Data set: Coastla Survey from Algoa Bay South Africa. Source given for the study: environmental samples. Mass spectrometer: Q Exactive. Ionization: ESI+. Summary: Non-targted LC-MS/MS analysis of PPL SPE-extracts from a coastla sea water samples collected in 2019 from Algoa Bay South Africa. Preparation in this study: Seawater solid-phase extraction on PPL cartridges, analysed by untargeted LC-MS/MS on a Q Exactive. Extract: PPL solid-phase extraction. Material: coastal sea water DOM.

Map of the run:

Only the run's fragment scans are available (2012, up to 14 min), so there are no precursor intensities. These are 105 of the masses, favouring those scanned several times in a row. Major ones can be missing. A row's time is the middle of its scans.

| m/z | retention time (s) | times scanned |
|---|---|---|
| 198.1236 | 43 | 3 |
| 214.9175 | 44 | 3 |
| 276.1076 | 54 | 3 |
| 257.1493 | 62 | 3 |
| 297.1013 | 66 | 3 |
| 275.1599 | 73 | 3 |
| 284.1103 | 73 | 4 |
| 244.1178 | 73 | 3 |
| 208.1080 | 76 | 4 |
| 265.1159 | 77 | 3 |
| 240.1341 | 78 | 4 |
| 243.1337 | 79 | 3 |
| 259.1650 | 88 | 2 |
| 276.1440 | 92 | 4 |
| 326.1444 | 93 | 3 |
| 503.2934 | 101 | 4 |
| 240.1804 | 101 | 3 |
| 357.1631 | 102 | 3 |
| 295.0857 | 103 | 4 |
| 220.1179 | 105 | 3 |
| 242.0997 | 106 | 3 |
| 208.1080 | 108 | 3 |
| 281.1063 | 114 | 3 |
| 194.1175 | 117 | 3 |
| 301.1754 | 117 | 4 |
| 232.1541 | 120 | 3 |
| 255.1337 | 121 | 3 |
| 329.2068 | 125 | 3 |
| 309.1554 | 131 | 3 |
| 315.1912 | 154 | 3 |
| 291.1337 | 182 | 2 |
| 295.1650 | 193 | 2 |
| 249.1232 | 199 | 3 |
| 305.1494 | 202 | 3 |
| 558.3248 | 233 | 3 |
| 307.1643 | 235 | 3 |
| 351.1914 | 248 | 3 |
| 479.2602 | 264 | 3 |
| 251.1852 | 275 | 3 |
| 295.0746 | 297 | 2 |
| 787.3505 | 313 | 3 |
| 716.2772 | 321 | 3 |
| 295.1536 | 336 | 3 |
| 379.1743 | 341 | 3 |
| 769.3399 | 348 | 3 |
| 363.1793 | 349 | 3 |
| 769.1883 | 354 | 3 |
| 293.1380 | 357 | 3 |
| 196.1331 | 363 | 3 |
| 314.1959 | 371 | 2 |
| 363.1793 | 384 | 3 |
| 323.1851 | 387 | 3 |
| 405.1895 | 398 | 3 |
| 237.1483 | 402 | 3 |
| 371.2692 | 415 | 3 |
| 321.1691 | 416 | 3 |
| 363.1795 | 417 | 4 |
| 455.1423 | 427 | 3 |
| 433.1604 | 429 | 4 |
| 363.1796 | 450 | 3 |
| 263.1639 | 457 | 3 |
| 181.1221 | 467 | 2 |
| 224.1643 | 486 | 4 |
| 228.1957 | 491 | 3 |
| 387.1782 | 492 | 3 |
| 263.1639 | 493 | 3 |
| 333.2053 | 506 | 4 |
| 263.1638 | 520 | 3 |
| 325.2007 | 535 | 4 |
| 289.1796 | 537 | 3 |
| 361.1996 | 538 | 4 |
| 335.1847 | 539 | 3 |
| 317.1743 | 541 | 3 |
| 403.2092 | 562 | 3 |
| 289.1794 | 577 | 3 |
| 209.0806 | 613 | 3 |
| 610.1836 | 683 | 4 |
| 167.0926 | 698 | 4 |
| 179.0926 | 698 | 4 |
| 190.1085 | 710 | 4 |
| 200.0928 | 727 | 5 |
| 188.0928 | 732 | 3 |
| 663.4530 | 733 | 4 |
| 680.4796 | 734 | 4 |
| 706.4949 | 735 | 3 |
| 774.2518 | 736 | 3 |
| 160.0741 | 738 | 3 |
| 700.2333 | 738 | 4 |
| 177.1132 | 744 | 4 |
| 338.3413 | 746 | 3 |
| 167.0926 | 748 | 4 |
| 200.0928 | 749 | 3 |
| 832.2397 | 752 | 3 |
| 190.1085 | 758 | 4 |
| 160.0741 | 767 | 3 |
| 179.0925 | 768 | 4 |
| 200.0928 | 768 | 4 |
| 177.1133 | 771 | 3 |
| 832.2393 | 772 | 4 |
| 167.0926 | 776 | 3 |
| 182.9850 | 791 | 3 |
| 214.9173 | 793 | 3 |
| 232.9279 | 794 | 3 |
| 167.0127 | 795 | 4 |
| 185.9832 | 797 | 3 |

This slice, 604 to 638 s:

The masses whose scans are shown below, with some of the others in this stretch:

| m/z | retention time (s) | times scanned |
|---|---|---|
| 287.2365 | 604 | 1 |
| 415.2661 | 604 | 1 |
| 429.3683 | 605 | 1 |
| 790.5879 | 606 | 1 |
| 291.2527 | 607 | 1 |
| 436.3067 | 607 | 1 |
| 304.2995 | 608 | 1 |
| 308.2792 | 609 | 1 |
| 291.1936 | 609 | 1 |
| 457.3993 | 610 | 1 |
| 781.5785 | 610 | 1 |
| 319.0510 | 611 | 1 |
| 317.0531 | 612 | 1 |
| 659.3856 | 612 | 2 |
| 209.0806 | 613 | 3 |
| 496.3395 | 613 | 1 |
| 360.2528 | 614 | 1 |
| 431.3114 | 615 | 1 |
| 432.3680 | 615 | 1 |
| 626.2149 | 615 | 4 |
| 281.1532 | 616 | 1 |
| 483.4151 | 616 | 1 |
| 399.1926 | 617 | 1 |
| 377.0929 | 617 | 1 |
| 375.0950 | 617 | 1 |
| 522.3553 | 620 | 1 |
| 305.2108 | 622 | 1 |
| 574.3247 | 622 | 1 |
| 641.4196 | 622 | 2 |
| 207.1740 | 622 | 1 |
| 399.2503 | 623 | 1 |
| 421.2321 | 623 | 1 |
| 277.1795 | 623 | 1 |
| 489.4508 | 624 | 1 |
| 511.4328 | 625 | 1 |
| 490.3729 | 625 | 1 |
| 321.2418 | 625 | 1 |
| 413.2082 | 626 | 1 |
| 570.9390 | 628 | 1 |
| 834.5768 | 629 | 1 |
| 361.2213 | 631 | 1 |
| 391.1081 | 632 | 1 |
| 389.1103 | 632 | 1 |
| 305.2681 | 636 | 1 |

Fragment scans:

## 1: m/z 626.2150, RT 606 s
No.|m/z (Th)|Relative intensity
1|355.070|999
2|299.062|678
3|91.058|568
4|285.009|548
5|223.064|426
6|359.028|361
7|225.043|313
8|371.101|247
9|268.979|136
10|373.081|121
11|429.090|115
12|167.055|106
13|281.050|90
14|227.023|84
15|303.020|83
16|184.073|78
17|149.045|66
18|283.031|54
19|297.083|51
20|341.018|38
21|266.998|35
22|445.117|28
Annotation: Likely siloxane background ion.

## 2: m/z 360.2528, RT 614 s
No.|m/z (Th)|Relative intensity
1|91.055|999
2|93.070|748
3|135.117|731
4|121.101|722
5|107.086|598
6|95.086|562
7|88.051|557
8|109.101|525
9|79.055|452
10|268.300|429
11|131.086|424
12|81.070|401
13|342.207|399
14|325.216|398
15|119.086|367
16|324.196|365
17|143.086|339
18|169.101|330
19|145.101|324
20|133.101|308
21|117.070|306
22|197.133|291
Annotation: The ion is C22H34NO3+.
Peak assignments:
  79.055: C6H7+
  81.070: C6H9+
  91.055: C7H7+
  93.070: C7H9+
  95.086: C7H11+
  107.086: C8H11+
  109.101: C8H13+
  117.070: C9H9+
  119.086: C9H11+
  121.101: C9H13+
  131.086: C10H11+
  133.101: C10H13+
  135.117: C10H15+
  143.086: C11H11+
  145.101: C11H13+
  169.101: C13H13+ (C9H21NO3 lost)
  197.133: C15H17+ (C7H17NO3 lost)
  325.216: C22H29O2+ (H2O + NH3 lost)

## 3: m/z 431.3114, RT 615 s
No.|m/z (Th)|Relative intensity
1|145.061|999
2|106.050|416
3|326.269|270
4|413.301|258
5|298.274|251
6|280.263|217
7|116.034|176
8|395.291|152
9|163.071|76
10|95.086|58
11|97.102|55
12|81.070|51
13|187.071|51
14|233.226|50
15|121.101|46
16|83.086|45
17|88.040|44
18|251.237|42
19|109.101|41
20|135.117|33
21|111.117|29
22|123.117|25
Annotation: C22H43N2O6+; most likely C22H42N2O6 as [M+H]+. No structure assigned.
Peak assignments:
  81.070: C6H9+
  83.086: C6H11+
  88.040: C3H6NO2+
  95.086: C7H11+
  97.102: C7H13+
  106.050: C3H8NO3+
  109.101: C8H13+
  116.034: C4H6NO3+
  121.101: C9H13+
  145.061: C5H9N2O3+
  163.071: C5H11N2O4+
  187.071: C7H11N2O4+
  233.226: C17H29+ (C5H14N2O6 lost)
  251.237: C17H31O+ (C5H12N2O5 lost)
  280.263: C18H34NO+ (C4H9NO5 lost)
  298.274: C18H36NO2+ (C4H7NO4 lost)
  326.269: C19H36NO3+ (C3H7NO3 lost)
  395.291: C22H39N2O4+ (2 H2O lost)
  413.301: C22H41N2O5+ (H2O lost)

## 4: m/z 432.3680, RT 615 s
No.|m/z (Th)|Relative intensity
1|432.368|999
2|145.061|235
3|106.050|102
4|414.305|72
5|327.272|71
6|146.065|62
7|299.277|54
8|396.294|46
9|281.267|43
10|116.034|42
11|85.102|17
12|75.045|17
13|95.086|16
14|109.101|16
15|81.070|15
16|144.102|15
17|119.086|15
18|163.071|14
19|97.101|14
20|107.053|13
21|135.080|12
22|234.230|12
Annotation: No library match. No confident formula. By mass alone: 145.061 C5H9N2O3+, 144.102 C7H14NO2+, 135.080 C9H11O+, 119.086 C9H11+, 116.034 C4H6NO3+, 109.101 C8H13+, 106.050 C3H8NO3+, 97.101 C7H13+, 95.086 C7H11+, 85.102 C6H13+, 81.070 C6H9+, 75.045 C3H7O2+.

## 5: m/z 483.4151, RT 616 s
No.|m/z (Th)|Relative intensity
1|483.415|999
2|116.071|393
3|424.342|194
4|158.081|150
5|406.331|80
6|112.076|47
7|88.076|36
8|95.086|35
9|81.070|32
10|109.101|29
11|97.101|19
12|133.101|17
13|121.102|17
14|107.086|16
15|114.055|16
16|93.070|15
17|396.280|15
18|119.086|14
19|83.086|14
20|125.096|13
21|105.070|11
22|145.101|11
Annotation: Best ion formula, uncertain: C28H55N2O4+. Class: Carboxylic acids and derivatives.
Peak assignments:
  81.070: C6H9+
  88.076: C4H10NO+
  95.086: C7H11+
  97.101: C7H13+
  107.086: C8H11+
  109.101: C8H13+
  112.076: C6H10NO+
  116.071: C5H10NO2+
  121.102: C9H13+
  133.101: C10H13+
  158.081: C7H12NO3+
  406.331: C25H44NO3+
  424.342: C25H46NO4+ (C3H9N lost)
  483.415: C28H55N2O4+ precursor

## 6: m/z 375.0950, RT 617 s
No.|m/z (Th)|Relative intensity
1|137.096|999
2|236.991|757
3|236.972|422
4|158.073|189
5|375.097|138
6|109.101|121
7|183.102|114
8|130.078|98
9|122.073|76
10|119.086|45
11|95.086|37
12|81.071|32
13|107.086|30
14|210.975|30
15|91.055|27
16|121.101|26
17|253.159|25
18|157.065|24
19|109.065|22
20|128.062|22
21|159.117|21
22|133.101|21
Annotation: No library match. No confident formula. By mass alone: 137.096 C9H13O+, 109.101 C8H13+.

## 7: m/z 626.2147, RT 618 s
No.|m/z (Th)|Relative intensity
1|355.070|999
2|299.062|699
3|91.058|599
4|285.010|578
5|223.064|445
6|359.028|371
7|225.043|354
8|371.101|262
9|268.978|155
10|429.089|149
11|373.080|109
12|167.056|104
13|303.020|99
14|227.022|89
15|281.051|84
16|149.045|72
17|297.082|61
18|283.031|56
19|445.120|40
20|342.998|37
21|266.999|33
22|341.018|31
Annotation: Likely siloxane background ion.

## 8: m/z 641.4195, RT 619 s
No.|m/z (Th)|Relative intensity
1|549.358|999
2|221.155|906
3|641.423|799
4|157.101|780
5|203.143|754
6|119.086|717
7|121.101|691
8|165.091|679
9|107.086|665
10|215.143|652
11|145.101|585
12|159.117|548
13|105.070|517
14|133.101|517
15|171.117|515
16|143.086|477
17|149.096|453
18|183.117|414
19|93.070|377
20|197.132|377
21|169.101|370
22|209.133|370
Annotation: The ion is C42H57O5+. Class: Prenol lipids.
Peak assignments:
  93.070: C7H9+
  105.070: C8H9+
  107.086: C8H11+
  119.086: C9H11+
  121.101: C9H13+
  133.101: C10H13+
  143.086: C11H11+
  145.101: C11H13+
  149.096: C10H13O+
  157.101: C12H13+
  159.117: C12H15+
  165.091: C10H13O2+
  169.101: C13H13+
  171.117: C13H15+
  183.117: C14H15+
  197.132: C15H17+
  203.143: C14H19O+
  209.133: C16H17+
  215.143: C15H19O+
  221.155: C14H21O2+
  549.358: C35H49O5+ (C7H8 lost)
  641.423: C42H57O5+ precursor
Candidates for C42H58O6 [M+H-H2O]+, with the chance of each:
  Fucoxanthin, CC(=O)OC1CC(C)(C)C(=C=CC(C)=CC=CC(C)=CC=CC=C(C)C=CC=C(C)C(=O)CC23OC2(C)CC(O)CC3(C)C)C(C)(O)C1, p=23%
  not listed, p=77%

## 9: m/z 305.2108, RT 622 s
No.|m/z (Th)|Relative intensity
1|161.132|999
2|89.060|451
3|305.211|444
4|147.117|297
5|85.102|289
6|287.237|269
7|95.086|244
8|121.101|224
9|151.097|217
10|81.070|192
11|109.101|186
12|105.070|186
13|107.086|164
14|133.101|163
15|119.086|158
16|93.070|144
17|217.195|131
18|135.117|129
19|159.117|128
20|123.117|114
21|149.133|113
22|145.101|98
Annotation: C19H29O3+; most likely C19H28O3 as [M+H]+. No structure assigned.
Peak assignments:
  81.070: C6H9+
  85.102: C6H13+
  93.070: C7H9+
  95.086: C7H11+
  105.070: C8H9+
  107.086: C8H11+ (C11H18O3 lost)
  109.101: C8H13+ (C11H16O3 lost)
  119.086: C9H11+ (C10H18O3 lost)
  121.101: C9H13+ (C10H16O3 lost)
  123.117: C9H15+ (C10H14O3 lost)
  133.101: C10H13+ (C9H16O3 lost)
  135.117: C10H15+ (C9H14O3 lost)
  145.101: C11H13+ (C8H16O3 lost)
  147.117: C11H15+ (C8H14O3 lost)
  149.133: C11H17+ (C8H12O3 lost)
  159.117: C12H15+ (C7H14O3 lost)
  161.132: C12H17+ (C7H12O3 lost)
  217.195: C16H25+ (C3H4O3 lost)
  305.211: C19H29O3+ precursor

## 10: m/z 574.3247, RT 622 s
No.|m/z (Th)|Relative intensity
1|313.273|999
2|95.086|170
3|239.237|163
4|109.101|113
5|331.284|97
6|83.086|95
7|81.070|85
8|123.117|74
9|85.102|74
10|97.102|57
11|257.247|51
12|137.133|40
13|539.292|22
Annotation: Tentatively the lipid SQMG 16:0 (C25H48O11S, [M+NH4]+).
Peak assignments:
  81.070: C6H9+
  83.086: C6H11+
  85.102: C6H13+
  95.086: C7H11+
  97.102: C7H13+
  109.101: C8H13+
  123.117: C9H15+
  137.133: C10H17+
  239.237: C16H31O+
  313.273: C19H37O3+
  331.284: C19H39O4+

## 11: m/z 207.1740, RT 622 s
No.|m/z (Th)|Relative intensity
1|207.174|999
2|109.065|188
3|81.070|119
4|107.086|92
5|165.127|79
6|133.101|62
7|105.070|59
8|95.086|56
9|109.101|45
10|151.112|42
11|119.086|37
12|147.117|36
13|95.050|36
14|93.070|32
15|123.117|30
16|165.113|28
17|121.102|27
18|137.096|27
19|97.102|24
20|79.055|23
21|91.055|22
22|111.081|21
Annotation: The ion is C14H23O+.
Peak assignments:
  79.055: C6H7+ (C8H16O lost)
  81.070: C6H9+ (C8H14O lost)
  91.055: C7H7+ (C7H16O lost)
  93.070: C7H9+ (C7H14O lost)
  95.050: C6H7O+ (C8H16 lost)
  95.086: C7H11+ (C7H12O lost)
  97.102: C7H13+ (C7H10O lost)
  105.070: C8H9+ (C6H14O lost)
  107.086: C8H11+ (C6H12O lost)
  109.065: C7H9O+ (C7H14 lost)
  109.101: C8H13+ (C6H10O lost)
  111.081: C7H11O+ (C7H12 lost)
  119.086: C9H11+ (C5H12O lost)
  121.102: C9H13+ (C5H10O lost)
  123.117: C9H15+ (C5H8O lost)
  133.101: C10H13+ (C4H10O lost)
  137.096: C9H13O+ (C5H10 lost)
  147.117: C11H15+ (C3H8O lost)
  151.112: C10H15O+ (C4H8 lost)
  165.127: C11H17O+ (C3H6 lost)
  207.174: C14H23O+ precursor

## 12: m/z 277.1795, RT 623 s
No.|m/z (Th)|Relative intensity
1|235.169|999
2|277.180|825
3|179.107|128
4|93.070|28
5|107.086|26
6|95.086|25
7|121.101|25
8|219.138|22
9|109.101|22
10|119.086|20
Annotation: C17H25O3+; most likely C17H24O3 as [M+H]+. No structure assigned.
Peak assignments:
  179.107: C11H15O2+ (C6H10O lost)
  235.169: C15H23O2+ (C2H2O lost)
  277.180: C17H25O3+ precursor
Candidates for C17H24O3 [M+H]+, with the chance of each:
  (3,6-ditert-butyl-2-formylphenyl) acetate, CC(=O)Oc1c(C(C)(C)C)ccc(C(C)(C)C)c1C=O, p=9%
  (2,6-ditert-butyl-4-formylphenyl) acetate, CC(=O)Oc1c(C(C)(C)C)cc(C=O)cc1C(C)(C)C, p=4%
  CC(=O)OC=C1C=C(C(C)(C)C)C(=O)C(C(C)(C)C)=C1, p=3%
  not listed, p=84%

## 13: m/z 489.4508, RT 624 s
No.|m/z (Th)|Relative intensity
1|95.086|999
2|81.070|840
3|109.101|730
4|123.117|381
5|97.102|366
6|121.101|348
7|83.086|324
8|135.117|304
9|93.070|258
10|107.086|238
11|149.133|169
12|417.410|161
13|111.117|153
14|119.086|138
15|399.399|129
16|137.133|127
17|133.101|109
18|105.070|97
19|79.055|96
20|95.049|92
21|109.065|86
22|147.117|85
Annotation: C29H61O5+; most likely C29H60O5 as [M+H]+. No structure assigned. Class: Fatty Acyls.
Peak assignments:
  79.055: C6H7+
  81.070: C6H9+
  83.086: C6H11+
  93.070: C7H9+
  95.049: C6H7O+
  95.086: C7H11+
  97.102: C7H13+
  105.070: C8H9+
  107.086: C8H11+
  109.065: C7H9O+
  109.101: C8H13+
  111.117: C8H15+
  119.086: C9H11+
  121.101: C9H13+
  123.117: C9H15+
  133.101: C10H13+
  135.117: C10H15+
  137.133: C10H17+
  147.117: C11H15+
  149.133: C11H17+
  399.399: C29H51+
  417.410: C29H53O+

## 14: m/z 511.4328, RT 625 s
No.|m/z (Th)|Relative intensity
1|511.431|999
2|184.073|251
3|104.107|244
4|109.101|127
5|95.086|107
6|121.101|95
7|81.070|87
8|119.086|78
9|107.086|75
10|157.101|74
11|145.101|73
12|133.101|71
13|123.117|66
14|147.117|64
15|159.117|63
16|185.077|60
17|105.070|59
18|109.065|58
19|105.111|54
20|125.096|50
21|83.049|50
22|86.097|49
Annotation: Appears at about the same time as scan 13, and together they fit one molecule, C29H60O5, as [M+H]+ there and [M+Na]+ here. Without that clue: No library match. No confident formula. By mass alone: 147.117 C11H15+, 133.101 C10H13+, 125.096 C8H13O+, 123.117 C9H15+, 121.101 C9H13+, 119.086 C9H11+, 109.101 C8H13+, 109.065 C7H9O+, 107.086 C8H11+, 105.070 C8H9+, 104.107 C5H14NO+, 95.086 C7H11+, 86.097 C5H12N+, 83.049 C5H7O+, 81.070 C6H9+.

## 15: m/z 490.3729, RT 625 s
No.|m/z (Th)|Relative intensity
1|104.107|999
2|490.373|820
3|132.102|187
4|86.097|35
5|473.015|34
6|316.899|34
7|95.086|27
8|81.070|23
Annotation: Likely LDGCC 16:0, CCCCCCCCCCCCCCCC(=O)OCC(O)COC(OCC[N+](C)(C)C)C(=O)[O-] or a close isomer (C26H51NO7, [M+H]+).
Peak assignments:
  104.107: C5H14NO+
  132.102: C6H14NO2+
  490.373: C26H52NO7+ precursor

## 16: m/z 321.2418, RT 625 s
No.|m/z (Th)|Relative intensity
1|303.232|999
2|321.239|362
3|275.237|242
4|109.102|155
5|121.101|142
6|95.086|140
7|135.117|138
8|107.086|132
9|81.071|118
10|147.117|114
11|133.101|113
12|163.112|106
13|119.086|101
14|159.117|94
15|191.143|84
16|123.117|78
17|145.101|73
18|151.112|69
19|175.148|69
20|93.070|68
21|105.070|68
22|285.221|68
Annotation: Tentatively 12,15-Epoxy-13,14-dimethyloctadeca-12,14,16-trienoic acid, CC=Cc1oc(CCCCCCCCCCC(=O)O)c(C)c1C or a related isomer (C20H32O3, [M+H]+).
Peak assignments:
  81.071: C6H9+
  93.070: C7H9+
  95.086: C7H11+
  105.070: C8H9+
  107.086: C8H11+
  109.102: C8H13+
  119.086: C9H11+
  121.101: C9H13+
  123.117: C9H15+ (C11H18O3 lost)
  133.101: C10H13+ (C10H20O3 lost)
  135.117: C10H15+ (C10H18O3 lost)
  145.101: C11H13+ (C9H20O3 lost)
  147.117: C11H15+ (C9H18O3 lost)
  151.112: C10H15O+ (C10H18O2 lost)
  159.117: C12H15+ (C8H18O3 lost)
  163.112: C11H15O+ (C9H18O2 lost)
  175.148: C13H19+ (C7H14O3 lost)
  191.143: C13H19O+ (C7H14O2 lost)
  275.237: C19H31O+ (CH2O2 lost)
  303.232: C20H31O2+ (H2O lost)

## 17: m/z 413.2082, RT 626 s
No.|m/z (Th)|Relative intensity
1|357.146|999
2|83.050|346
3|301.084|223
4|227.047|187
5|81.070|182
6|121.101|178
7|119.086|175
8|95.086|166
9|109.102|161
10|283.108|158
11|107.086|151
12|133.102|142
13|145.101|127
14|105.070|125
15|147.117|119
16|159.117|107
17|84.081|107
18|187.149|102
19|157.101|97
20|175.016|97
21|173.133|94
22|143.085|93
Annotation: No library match. No confident formula. Precursor loses C4H8 to 357.146. By mass alone: 173.133 C13H17+, 159.117 C12H15+, 157.101 C12H13+, 147.117 C11H15+, 145.101 C11H13+, 143.085 C11H11+, 133.102 C10H13+, 121.101 C9H13+, 119.086 C9H11+, 109.102 C8H13+, 107.086 C8H11+, 105.070 C8H9+, 95.086 C7H11+, 84.081 C5H10N+, 83.050 C5H7O+, 81.070 C6H9+.

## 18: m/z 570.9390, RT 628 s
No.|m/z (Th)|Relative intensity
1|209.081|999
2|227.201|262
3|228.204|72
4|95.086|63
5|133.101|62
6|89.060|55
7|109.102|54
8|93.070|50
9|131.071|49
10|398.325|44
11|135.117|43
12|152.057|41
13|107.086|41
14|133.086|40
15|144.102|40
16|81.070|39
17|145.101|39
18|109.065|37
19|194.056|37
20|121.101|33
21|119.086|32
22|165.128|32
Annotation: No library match. No confident formula. By mass alone: 133.101 C10H13+, 109.102 C8H13+, 95.086 C7H11+, 93.070 C7H9+, 89.060 C4H9O2+.

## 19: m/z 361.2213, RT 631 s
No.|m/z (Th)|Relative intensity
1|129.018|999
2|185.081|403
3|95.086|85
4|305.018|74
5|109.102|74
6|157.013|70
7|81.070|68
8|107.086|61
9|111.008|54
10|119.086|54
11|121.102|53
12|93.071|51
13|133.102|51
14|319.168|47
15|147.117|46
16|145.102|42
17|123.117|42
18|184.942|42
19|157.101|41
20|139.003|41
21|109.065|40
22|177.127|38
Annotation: Tentatively Tributyl citrate, CCCCOC(=O)CC(O)(CC(=O)OCCCC)C(=O)OCCCC or a related isomer (C18H32O7, [M+H]+).
Peak assignments:
  81.070: C6H9+
  93.071: C7H9+
  95.086: C7H11+
  107.086: C8H11+
  109.065: C7H9O+
  109.102: C8H13+
  111.008: C5H3O3+
  119.086: C9H11+
  121.102: C9H13+
  123.117: C9H15+
  129.018: C5H5O4+
  133.102: C10H13+
  145.102: C11H13+
  147.117: C11H15+
  157.013: C6H5O5+
  157.101: C12H13+
  185.081: C9H13O4+ (C9H20O3 lost)

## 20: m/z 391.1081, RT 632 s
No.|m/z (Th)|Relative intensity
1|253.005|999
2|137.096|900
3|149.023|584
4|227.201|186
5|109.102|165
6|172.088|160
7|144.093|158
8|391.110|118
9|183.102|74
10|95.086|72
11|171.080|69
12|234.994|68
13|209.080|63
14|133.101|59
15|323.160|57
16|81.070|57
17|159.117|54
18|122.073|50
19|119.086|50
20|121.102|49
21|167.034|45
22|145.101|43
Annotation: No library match. Ranked ion formulas (unconfirmed): C17H19N4O5S+ 0.11. By mass alone: 159.117 C12H15+, 137.096 C9H13O+, 133.101 C10H13+, 109.102 C8H13+, 95.086 C7H11+, 81.070 C6H9+.

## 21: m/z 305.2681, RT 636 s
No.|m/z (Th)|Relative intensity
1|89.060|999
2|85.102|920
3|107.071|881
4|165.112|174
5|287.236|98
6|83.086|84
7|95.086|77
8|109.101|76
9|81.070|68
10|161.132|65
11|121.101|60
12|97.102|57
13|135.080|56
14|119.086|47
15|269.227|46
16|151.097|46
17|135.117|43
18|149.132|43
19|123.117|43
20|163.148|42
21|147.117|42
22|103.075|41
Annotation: C17H37O4+; most likely C17H36O4 as [M+H]+. No structure assigned. Class: Organooxygen compounds.
Peak assignments:
  81.070: C6H9+
  83.086: C6H11+
  85.102: C6H13+
  95.086: C7H11+
  97.102: C7H13+
  103.075: C5H11O2+
  107.071: C4H11O3+ (C13H26O lost)
  109.101: C8H13+
  119.086: C9H11+
  121.101: C9H13+
  123.117: C9H15+
  135.117: C10H15+
  147.117: C11H15+
  149.132: C11H17+
  151.097: C6H15O4+ (C11H22 lost)
  161.132: C12H17+
  163.148: C12H19+
  165.112: C7H17O4+ (C10H20 lost)

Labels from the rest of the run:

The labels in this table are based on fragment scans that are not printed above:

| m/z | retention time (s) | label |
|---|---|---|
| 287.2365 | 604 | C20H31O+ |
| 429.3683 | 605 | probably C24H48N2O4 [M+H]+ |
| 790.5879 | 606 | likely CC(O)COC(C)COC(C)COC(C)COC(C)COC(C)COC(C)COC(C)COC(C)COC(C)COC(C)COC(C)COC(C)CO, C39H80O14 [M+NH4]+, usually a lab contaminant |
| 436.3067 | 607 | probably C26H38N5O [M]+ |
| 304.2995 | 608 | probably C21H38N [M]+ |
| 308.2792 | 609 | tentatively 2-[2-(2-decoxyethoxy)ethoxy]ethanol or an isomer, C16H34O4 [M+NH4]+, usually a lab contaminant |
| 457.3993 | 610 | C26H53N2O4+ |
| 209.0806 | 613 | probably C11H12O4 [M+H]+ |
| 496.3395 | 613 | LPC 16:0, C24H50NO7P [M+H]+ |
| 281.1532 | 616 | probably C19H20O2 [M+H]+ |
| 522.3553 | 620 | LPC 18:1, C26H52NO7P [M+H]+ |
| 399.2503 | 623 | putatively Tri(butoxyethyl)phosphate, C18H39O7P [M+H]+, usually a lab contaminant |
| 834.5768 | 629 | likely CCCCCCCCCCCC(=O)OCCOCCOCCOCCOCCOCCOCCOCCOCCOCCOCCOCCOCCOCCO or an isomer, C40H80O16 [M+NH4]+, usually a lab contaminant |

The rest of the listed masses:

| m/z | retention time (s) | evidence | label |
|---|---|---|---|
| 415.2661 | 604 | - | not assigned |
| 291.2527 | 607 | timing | probably [M+H]+ of the molecule that gives 308.2792 (tentatively 2-[2-(2-decoxyethoxy)ethoxy]ethanol or an isomer), usually a lab contaminant |
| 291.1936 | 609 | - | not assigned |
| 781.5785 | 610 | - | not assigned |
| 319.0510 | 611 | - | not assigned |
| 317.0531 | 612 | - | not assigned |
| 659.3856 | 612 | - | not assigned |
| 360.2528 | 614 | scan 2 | C22H34NO3+ |
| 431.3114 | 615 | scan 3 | probably C22H42N2O6 [M+H]+ |
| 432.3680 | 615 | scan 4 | not assigned |
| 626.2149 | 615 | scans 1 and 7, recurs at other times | probably a siloxane background ion (perhaps background, or a peak's tail) |
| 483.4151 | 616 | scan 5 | tentatively C28H55N2O4+ |
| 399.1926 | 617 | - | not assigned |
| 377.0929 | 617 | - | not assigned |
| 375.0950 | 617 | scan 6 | not assigned |
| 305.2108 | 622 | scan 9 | probably C19H28O3 [M+H]+ |
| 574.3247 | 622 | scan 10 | tentatively SQMG 16:0, C25H48O11S [M+NH4]+ |
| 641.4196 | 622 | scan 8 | C42H57O5+ |
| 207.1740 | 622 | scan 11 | C14H23O+ |
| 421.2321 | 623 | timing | probably [M+Na]+ of the molecule that gives 399.2503 (putatively Tri(butoxyethyl)phosphate), usually a lab contaminant |
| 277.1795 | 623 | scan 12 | probably C17H24O3 [M+H]+ |
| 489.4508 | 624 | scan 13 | probably C29H60O5 [M+H]+ |
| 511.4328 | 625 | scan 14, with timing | probably [M+Na]+ of the molecule that gives 489.4508 (C29H60O5) |
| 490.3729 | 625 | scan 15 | likely LDGCC 16:0 or an isomer, C26H51NO7 [M+H]+ |
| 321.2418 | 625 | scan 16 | tentatively 12,15-Epoxy-13,14-dimethyloctadeca-12,14,16-trienoic acid or an isomer, C20H32O3 [M+H]+ |
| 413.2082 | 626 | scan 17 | not assigned |
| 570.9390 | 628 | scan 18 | not assigned |
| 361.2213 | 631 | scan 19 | tentatively Tributyl citrate or an isomer, C18H32O7 [M+H]+, usually a lab contaminant |
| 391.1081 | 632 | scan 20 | not assigned |
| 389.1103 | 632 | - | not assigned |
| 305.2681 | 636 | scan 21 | probably C17H36O4 [M+H]+ |

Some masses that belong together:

- At 609 s, 2 masses probably come from one molecule, tentatively 2-[2-(2-decoxyethoxy)ethoxy]ethanol or an isomer (C16H34O4), usually a lab contaminant: 308.2792 [M+NH4]+ and 291.2527 [M+H]+.
- At 623 s, 2 masses probably come from one molecule, putatively Tri(butoxyethyl)phosphate (C18H39O7P), usually a lab contaminant: 399.2503 [M+H]+ and 421.2321 [M+Na]+.
- At 624 s, 2 masses probably come from one molecule, C29H60O5: 489.4508 [M+H]+ and 511.4328 [M+Na]+.